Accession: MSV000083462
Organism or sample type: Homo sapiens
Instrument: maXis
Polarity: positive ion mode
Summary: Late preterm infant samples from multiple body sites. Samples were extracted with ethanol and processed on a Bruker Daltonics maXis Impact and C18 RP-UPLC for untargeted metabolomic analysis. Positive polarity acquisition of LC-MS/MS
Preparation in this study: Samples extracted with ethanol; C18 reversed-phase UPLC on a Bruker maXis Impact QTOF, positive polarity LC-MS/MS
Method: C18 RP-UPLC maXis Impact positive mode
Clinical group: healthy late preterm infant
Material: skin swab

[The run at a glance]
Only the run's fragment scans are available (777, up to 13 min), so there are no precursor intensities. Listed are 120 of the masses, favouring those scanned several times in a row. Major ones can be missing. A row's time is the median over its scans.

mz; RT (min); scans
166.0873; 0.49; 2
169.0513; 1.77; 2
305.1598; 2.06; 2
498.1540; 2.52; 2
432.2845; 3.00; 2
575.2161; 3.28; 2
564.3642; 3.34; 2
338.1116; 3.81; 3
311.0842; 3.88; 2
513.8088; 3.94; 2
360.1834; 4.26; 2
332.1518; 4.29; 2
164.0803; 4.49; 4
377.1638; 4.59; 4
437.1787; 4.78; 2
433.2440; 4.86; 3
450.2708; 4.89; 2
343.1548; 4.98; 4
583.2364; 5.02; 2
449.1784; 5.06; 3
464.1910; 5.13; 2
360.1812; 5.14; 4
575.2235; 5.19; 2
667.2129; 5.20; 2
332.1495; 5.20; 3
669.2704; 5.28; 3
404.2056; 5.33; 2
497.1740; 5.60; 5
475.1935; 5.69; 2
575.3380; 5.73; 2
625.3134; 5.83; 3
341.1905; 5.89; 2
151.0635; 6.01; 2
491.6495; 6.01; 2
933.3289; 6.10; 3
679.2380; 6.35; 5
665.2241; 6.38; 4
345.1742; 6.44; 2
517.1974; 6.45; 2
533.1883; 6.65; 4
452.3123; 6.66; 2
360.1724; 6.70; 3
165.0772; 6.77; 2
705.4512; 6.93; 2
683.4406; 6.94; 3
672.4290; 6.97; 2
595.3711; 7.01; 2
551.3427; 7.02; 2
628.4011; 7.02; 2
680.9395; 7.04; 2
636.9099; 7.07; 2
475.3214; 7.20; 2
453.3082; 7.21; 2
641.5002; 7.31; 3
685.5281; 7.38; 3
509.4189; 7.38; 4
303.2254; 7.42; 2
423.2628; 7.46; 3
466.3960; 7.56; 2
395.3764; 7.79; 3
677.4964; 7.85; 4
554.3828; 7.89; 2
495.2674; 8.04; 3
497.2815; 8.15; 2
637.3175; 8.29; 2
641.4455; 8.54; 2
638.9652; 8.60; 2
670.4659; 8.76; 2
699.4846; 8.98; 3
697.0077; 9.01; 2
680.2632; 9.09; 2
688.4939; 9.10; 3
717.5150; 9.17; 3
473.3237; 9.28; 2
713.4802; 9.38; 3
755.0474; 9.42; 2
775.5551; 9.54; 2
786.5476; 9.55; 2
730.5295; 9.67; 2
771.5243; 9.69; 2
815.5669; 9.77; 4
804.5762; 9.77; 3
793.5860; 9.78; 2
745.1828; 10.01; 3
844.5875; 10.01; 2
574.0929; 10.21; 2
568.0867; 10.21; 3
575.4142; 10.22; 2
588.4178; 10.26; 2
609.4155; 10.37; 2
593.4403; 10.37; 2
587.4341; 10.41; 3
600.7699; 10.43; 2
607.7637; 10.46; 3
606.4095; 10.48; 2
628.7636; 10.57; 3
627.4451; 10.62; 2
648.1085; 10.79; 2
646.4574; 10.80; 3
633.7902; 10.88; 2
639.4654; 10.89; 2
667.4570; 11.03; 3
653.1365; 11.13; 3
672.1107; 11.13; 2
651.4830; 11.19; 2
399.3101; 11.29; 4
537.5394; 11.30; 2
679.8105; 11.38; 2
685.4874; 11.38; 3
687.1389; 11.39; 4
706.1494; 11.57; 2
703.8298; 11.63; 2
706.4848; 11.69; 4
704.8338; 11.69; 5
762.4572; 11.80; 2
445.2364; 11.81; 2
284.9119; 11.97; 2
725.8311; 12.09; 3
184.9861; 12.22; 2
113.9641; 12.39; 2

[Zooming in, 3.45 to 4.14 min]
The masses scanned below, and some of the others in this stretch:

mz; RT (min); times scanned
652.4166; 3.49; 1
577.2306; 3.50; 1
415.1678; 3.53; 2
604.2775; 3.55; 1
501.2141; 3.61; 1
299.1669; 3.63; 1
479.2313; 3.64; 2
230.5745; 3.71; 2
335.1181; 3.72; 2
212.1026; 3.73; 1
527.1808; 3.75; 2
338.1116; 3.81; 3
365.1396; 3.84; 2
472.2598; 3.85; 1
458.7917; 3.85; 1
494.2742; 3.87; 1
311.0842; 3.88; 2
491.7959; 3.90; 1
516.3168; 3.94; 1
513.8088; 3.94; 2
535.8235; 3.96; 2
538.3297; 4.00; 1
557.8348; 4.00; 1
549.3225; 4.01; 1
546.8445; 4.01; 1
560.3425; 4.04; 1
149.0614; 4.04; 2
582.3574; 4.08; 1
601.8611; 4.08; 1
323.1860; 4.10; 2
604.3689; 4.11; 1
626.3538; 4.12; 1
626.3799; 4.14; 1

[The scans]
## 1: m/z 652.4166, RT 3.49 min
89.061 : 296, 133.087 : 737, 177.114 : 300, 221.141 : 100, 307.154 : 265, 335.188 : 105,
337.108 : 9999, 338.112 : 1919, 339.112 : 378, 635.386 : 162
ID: Tentative composition C28H62NO15+.

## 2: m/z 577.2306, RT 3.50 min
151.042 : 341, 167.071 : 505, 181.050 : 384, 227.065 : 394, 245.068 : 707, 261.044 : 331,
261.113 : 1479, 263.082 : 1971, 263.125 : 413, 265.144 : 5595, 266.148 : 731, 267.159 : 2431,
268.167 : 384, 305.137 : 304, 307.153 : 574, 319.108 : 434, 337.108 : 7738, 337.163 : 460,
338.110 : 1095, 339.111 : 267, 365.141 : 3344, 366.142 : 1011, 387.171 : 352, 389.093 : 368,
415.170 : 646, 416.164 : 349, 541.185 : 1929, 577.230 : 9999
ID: Ion C27H38NaO12+, likely [M+Na]+ of C27H38O12; structure open. This ion alone may not settle the call. (p = 0.86).
Peaks:
  m/z 577.230 C27H38NaO12+ precursor
  m/z 415.170 C21H28NaO7+
  m/z 261.044 C6H13O11+
  m/z 245.068 C10H13O7+
  m/z 181.050 C9H9O4+
  m/z 167.071 C9H11O3+

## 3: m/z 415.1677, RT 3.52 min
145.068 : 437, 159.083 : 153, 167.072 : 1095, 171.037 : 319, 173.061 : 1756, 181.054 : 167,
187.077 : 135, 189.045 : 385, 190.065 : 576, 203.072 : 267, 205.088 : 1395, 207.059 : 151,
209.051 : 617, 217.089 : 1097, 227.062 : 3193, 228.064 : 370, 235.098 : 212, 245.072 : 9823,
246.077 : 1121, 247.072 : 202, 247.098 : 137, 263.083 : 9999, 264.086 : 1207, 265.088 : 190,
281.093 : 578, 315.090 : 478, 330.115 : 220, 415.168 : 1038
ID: Likely metal adduct ion. (p = 0.81)

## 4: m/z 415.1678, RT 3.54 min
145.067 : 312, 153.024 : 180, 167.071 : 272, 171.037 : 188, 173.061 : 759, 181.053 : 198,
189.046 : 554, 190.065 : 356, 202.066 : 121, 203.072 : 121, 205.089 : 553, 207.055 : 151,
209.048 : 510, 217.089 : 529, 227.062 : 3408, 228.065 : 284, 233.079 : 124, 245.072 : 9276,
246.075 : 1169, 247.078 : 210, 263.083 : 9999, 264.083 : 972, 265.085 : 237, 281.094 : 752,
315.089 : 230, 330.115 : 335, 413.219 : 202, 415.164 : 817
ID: Tentative composition C30H23O2+. Possibly formed in the source. Much of the strong signal is not assigned to this ion.

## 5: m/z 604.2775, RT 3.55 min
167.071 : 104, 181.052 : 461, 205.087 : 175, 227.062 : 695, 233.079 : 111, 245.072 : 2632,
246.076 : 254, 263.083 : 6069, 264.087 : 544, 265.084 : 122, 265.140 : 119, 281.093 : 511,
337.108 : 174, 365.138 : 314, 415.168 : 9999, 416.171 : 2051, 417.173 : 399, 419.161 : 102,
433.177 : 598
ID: Tentative composition C30H39N5NaO7+. This ion alone may not settle the call. (p = 0.71)

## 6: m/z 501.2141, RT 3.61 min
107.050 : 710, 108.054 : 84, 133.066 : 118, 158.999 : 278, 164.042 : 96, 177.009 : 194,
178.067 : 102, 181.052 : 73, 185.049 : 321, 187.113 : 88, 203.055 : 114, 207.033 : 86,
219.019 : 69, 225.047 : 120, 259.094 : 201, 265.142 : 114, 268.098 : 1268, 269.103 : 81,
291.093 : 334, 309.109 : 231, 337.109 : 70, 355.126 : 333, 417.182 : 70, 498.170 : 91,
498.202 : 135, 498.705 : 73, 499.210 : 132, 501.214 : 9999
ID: Ion C25H34NaO9+, likely [M+Na]+ of C25H34O9; structure open.

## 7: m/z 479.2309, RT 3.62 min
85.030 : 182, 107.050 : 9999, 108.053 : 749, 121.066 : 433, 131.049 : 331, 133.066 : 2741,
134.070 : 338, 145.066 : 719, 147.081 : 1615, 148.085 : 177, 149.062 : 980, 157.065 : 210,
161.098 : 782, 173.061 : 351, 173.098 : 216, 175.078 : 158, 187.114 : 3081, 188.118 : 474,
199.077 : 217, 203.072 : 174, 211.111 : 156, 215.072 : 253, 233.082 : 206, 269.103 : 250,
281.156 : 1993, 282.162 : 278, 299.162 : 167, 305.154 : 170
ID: Elutes with scan 6, and the two masses fit one molecule, C25H34O9, as [M+Na]+ there and [M+H]+ here. [M+H]+ of C25H34O9; a weak lead is OCC1OC(OC(CCc2ccc(O)cc2)CC(O)CCc2ccc(O)cc2)C(O)C(O)C1O or something close to it. (p = 0.60).
Peaks:
  m/z 281.156 C19H21O2+
  m/z 187.114 C13H15O+
  m/z 149.062 C9H9O2+
  m/z 147.081 C10H11O+
  m/z 145.066 C10H9O+
  m/z 133.066 C9H9O+
  m/z 121.066 C8H9O+
  m/z 107.050 C7H7O+

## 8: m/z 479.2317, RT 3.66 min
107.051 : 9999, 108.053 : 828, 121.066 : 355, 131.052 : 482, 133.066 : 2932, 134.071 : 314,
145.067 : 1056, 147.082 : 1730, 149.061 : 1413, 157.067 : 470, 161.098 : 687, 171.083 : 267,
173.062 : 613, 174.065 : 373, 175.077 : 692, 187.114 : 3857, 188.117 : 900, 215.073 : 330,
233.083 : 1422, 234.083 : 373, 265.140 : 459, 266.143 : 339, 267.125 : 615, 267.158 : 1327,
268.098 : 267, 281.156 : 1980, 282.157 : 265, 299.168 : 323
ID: Comes out with scan 6, and together they fit one molecule, C25H34O9, as [M+Na]+ there and [M+H]+ here. The ion is then C25H35O9+.
Ranked candidates for C25H34O9 [M+H]+:
  23% OCC1OC(OC(CCc2ccc(O)cc2)CC(O)CCc2ccc(O)cc2)C(O)C(O)C1O
  77% not listed
Peaks:
  m/z 281.156 C19H21O2+
  m/z 267.158 C15H23O4+
  m/z 267.125 C14H19O5+
  m/z 233.083 C13H13O4+
  m/z 187.114 C13H15O+
  m/z 175.077 C11H11O2+
  m/z 173.062 C11H9O2+
  m/z 161.098 C11H13O+
  m/z 157.067 C11H9O+
  m/z 149.061 C9H9O2+
  m/z 147.082 C10H11O+
  m/z 133.066 C9H9O+
  m/z 107.051 C7H7O+

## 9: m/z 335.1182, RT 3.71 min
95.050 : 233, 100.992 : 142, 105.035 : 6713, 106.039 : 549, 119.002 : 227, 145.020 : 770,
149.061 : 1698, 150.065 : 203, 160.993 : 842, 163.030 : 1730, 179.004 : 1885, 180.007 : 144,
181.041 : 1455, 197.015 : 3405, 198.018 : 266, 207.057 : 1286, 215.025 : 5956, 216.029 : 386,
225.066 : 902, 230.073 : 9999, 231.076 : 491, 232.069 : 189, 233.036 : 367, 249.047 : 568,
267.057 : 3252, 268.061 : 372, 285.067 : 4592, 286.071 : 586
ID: Mass differences fit C5H8 to 267.057. Ranked ion formulas (unconfirmed): C15H19N4O3S+ 0.40. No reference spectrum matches.

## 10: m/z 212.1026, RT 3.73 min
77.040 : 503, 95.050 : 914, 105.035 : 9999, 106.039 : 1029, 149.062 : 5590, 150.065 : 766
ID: Tentatively 2-(2-Hydroxyethoxy)ethyl benzoate, O=C(OCCOCCO)c1ccccc1 (C11H14O4, [M+H]+). The selected precursor is its M+1 isotope peak. (p = 0.65)

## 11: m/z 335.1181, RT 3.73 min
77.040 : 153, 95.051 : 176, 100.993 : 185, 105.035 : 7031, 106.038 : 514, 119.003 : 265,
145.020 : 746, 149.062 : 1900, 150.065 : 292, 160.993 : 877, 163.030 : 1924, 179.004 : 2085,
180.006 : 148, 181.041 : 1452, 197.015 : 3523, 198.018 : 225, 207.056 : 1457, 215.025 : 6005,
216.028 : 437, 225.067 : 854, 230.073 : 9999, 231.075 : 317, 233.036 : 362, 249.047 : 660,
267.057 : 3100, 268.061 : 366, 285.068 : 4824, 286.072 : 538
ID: Mass differences fit C5H8 to 267.057. Ranked ion formulas (unconfirmed): C15H19N4O3S+ 0.38. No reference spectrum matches.

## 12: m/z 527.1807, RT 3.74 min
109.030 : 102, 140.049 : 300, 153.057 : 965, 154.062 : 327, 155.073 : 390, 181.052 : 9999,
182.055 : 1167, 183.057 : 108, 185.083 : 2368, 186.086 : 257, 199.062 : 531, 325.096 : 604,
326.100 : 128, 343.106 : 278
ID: [M+H]+ of C24H30O13; a weak lead is COc1cc(C(=O)OCC2OC(Oc3cc(OC)c(OC)c(OC)c3)C(O)C(O)C2O)cc(OC)c1O or something close to it. (p = 0.53). Likely class: Tannins.
Ranked candidates for C24H30O13 [M+H]+:
  12% COc1cc(C(=O)OCC2OC(Oc3cc(OC)c(OC)c(OC)c3)C(O)C(O)C2O)cc(OC)c1O
  4% COc1cc(OC)c(OC2OC(COC(=O)c3cc(OC)c(O)c(OC)c3)C(O)C(O)C2O)c(OC)c1 (in silico)
  84% not listed
Peaks:
  m/z 325.096 C15H17O8+
  m/z 199.062 C9H11O5+
  m/z 185.083 C9H13O4+
  m/z 181.052 C9H9O4+
  m/z 153.057 C8H9O3+

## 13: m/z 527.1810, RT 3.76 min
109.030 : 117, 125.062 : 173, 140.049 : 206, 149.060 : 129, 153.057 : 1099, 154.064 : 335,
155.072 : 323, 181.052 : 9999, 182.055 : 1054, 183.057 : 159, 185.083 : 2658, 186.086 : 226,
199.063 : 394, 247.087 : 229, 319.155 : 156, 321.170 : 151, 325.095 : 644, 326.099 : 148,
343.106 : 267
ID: [M+H]+ of C24H30O13; a weak lead is COc1cc(C(=O)OCC2OC(Oc3cc(OC)c(OC)c(OC)c3)C(O)C(O)C2O)cc(OC)c1O or something close to it. (p = 0.53).
Ranked candidates for C24H30O13 [M+H]+:
  12% COc1cc(C(=O)OCC2OC(Oc3cc(OC)c(OC)c(OC)c3)C(O)C(O)C2O)cc(OC)c1O
  4% COc1cc(OC)c(OC2OC(COC(=O)c3cc(OC)c(O)c(OC)c3)C(O)C(O)C2O)c(OC)c1 (in silico)
  84% not listed
Peaks:
  m/z 325.095 C15H17O8+
  m/z 185.083 C9H13O4+
  m/z 181.052 C9H9O4+
  m/z 153.057 C8H9O3+

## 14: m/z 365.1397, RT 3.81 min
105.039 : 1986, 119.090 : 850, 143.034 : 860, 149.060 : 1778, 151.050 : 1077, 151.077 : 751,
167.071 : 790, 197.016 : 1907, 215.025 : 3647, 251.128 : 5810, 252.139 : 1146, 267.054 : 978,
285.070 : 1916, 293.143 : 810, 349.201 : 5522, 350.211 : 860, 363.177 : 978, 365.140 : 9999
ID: Tentative composition C20H22NaO5+. This scan alone may not settle the call.

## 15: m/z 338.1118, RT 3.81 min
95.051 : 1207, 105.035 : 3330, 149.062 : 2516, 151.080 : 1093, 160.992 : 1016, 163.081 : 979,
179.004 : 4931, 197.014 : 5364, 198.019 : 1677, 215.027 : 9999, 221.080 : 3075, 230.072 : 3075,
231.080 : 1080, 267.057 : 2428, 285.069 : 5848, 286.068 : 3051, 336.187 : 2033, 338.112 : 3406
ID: Tentative composition C18H18NaO5+. The selected precursor is its M+1 isotope peak.

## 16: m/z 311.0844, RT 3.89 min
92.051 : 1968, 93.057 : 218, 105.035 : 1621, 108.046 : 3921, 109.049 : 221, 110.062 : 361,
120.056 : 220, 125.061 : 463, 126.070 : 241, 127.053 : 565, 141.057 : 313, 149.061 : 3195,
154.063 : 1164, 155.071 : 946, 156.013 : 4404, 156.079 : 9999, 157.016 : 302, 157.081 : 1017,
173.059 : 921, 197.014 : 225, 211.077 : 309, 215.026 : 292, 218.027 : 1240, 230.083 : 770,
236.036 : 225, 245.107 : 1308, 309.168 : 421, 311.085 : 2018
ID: [M+H]+ of C12H14N4O4S; a weak lead is Sulfadimethoxine, COc1cc(NS(=O)(=O)c2ccc(N)cc2)nc(OC)n1 or something close to it. This scan alone may not settle the call. (p = 0.51).
Ranked candidates for C12H14N4O4S [M+H]+:
  17% Sulfadimethoxine, COc1cc(NS(=O)(=O)c2ccc(N)cc2)nc(OC)n1
  5% Sulfadoxine, COc1ncnc(NS(=O)(=O)c2ccc(N)cc2)c1OC
  78% not listed
Peaks:
  m/z 245.107 C12H13N4O2+
  m/z 218.027 C11H8NO2S+
  m/z 156.013 C6H6NO2S+
  m/z 155.071 C8H11O3+
  m/z 149.061 C9H9O2+
  m/z 127.053 C10H7+
  m/z 125.061 C7H9O2+
  m/z 108.046 C6H6NO+
  m/z 105.035 C7H5O+
  m/z 92.051 C6H6N+

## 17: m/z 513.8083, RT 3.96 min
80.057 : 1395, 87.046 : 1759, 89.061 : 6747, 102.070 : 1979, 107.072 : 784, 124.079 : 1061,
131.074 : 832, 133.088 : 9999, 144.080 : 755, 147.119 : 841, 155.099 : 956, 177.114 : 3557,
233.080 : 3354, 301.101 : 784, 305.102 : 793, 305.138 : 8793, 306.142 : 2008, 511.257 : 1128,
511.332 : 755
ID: Low-mass fragments fit 89.061 C4H9O2+, 87.046 C4H7O2+. Often a marker: 89.061 (polyethylene glycol unit); isomers are possible. Formula: undetermined. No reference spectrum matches.

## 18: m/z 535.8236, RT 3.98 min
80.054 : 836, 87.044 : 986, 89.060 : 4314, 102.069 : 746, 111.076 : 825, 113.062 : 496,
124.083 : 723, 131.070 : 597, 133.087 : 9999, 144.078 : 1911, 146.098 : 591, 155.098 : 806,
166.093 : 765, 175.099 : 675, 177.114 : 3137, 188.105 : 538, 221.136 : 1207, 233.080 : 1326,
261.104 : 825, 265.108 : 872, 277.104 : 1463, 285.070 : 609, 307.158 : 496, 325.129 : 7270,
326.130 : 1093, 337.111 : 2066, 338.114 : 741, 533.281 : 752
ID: Low-mass fragments fit 89.060 C4H9O2+, 87.044 C4H7O2+. Often a marker: 89.060 (polyethylene glycol unit); isomers are possible. Formula: undetermined. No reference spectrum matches.

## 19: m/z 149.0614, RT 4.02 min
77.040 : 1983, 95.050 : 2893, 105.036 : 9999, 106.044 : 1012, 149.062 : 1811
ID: Ion formula C9H9O2+; adduct and structure open. This scan alone may not settle the call. Much of the strong signal is not assigned to this ion.

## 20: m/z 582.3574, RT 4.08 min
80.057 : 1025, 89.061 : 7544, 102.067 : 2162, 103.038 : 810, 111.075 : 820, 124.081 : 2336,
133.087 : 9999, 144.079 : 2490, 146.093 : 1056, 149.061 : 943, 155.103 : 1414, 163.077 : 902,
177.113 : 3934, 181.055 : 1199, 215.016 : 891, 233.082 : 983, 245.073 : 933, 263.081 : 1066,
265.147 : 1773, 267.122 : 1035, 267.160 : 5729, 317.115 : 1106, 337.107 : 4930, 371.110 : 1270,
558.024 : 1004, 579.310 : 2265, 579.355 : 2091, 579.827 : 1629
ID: Tentative composition C38H48NO4+. This ion alone may not settle the call. (p = 0.61).
Peaks:
  m/z 317.115 C21H17O3+
  m/z 267.160 C15H23O4+
  m/z 233.082 C13H13O4+
  m/z 163.077 C10H11O2+
  m/z 149.061 C9H9O2+
  m/z 103.038 C4H7O3+

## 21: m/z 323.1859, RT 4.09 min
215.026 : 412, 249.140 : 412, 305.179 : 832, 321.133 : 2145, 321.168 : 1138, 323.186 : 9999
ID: Tentative composition C18H27O5+. This scan alone may not settle the call.

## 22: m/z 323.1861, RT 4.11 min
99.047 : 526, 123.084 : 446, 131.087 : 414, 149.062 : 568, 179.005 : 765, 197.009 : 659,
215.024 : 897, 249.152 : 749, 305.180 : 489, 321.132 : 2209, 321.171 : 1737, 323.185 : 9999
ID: Ion formula C16H28NaO5+; adduct and structure open. This scan alone may not settle the call.

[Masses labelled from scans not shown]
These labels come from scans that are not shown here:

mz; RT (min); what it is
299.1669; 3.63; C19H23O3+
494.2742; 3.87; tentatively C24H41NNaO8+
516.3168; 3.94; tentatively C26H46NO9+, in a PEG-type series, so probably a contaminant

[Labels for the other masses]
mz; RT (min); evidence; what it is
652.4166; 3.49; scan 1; tentatively C28H62NO15+
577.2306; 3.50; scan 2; probably C27H38O12 [M+Na]+
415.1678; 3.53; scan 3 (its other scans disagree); probably a metal adduct ion
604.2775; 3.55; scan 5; tentatively C30H39N5NaO7+
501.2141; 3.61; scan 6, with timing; probably [M+Na]+ of the molecule that gives 479.2313 (C25H34O9)
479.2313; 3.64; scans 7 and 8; tentatively OCC1OC(OC(CCc2ccc(O)cc2)CC(O)CCc2ccc(O)cc2)C(O)C(O)C1O or an isomer, C25H34O9 [M+H]+
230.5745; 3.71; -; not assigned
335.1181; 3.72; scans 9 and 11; not assigned
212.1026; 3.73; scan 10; perhaps an isotope peak of C11H15O4+
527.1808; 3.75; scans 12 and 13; tentatively COc1cc(C(=O)OCC2OC(Oc3cc(OC)c(OC)c(OC)c3)C(O)C(O)C2O)cc(OC)c1O or an isomer, C24H30O13 [M+H]+
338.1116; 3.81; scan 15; perhaps an isotope peak of C18H18NaO5+
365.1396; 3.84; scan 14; tentatively C20H22NaO5+
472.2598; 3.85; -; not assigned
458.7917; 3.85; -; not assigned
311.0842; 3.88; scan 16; tentatively Sulfadimethoxine or an isomer, C12H14N4O4S [M+H]+, often an added standard
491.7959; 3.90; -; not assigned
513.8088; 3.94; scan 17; not assigned
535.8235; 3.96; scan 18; not assigned
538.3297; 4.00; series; likely a PEG-type polymer or detergent, in a series 44.026 Da apart in neutral mass
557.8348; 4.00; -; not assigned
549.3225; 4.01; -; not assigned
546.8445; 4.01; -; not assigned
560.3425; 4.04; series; likely a PEG-type polymer or detergent, in a series 44.026 Da apart in neutral mass
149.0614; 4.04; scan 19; probably C9H9O2+ (the spectrum may be mixed)
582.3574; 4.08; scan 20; tentatively C38H48NO4+, in a PEG-type series, so probably a contaminant
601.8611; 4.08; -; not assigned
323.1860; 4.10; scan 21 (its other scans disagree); tentatively C18H27O5+
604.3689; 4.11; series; likely a PEG-type polymer or detergent, in a series 44.026 Da apart in neutral mass
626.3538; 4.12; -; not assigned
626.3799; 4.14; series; likely a PEG-type polymer or detergent, in a series 44.026 Da apart in neutral mass

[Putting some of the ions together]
- At 3.64 min, 2 masses probably come from one molecule, tentatively OCC1OC(OC(CCc2ccc(O)cc2)CC(O)CCc2ccc(O)cc2)C(O)C(O)C1O or an isomer (C25H34O9): 479.2313 [M+H]+ and 501.2141 [M+Na]+.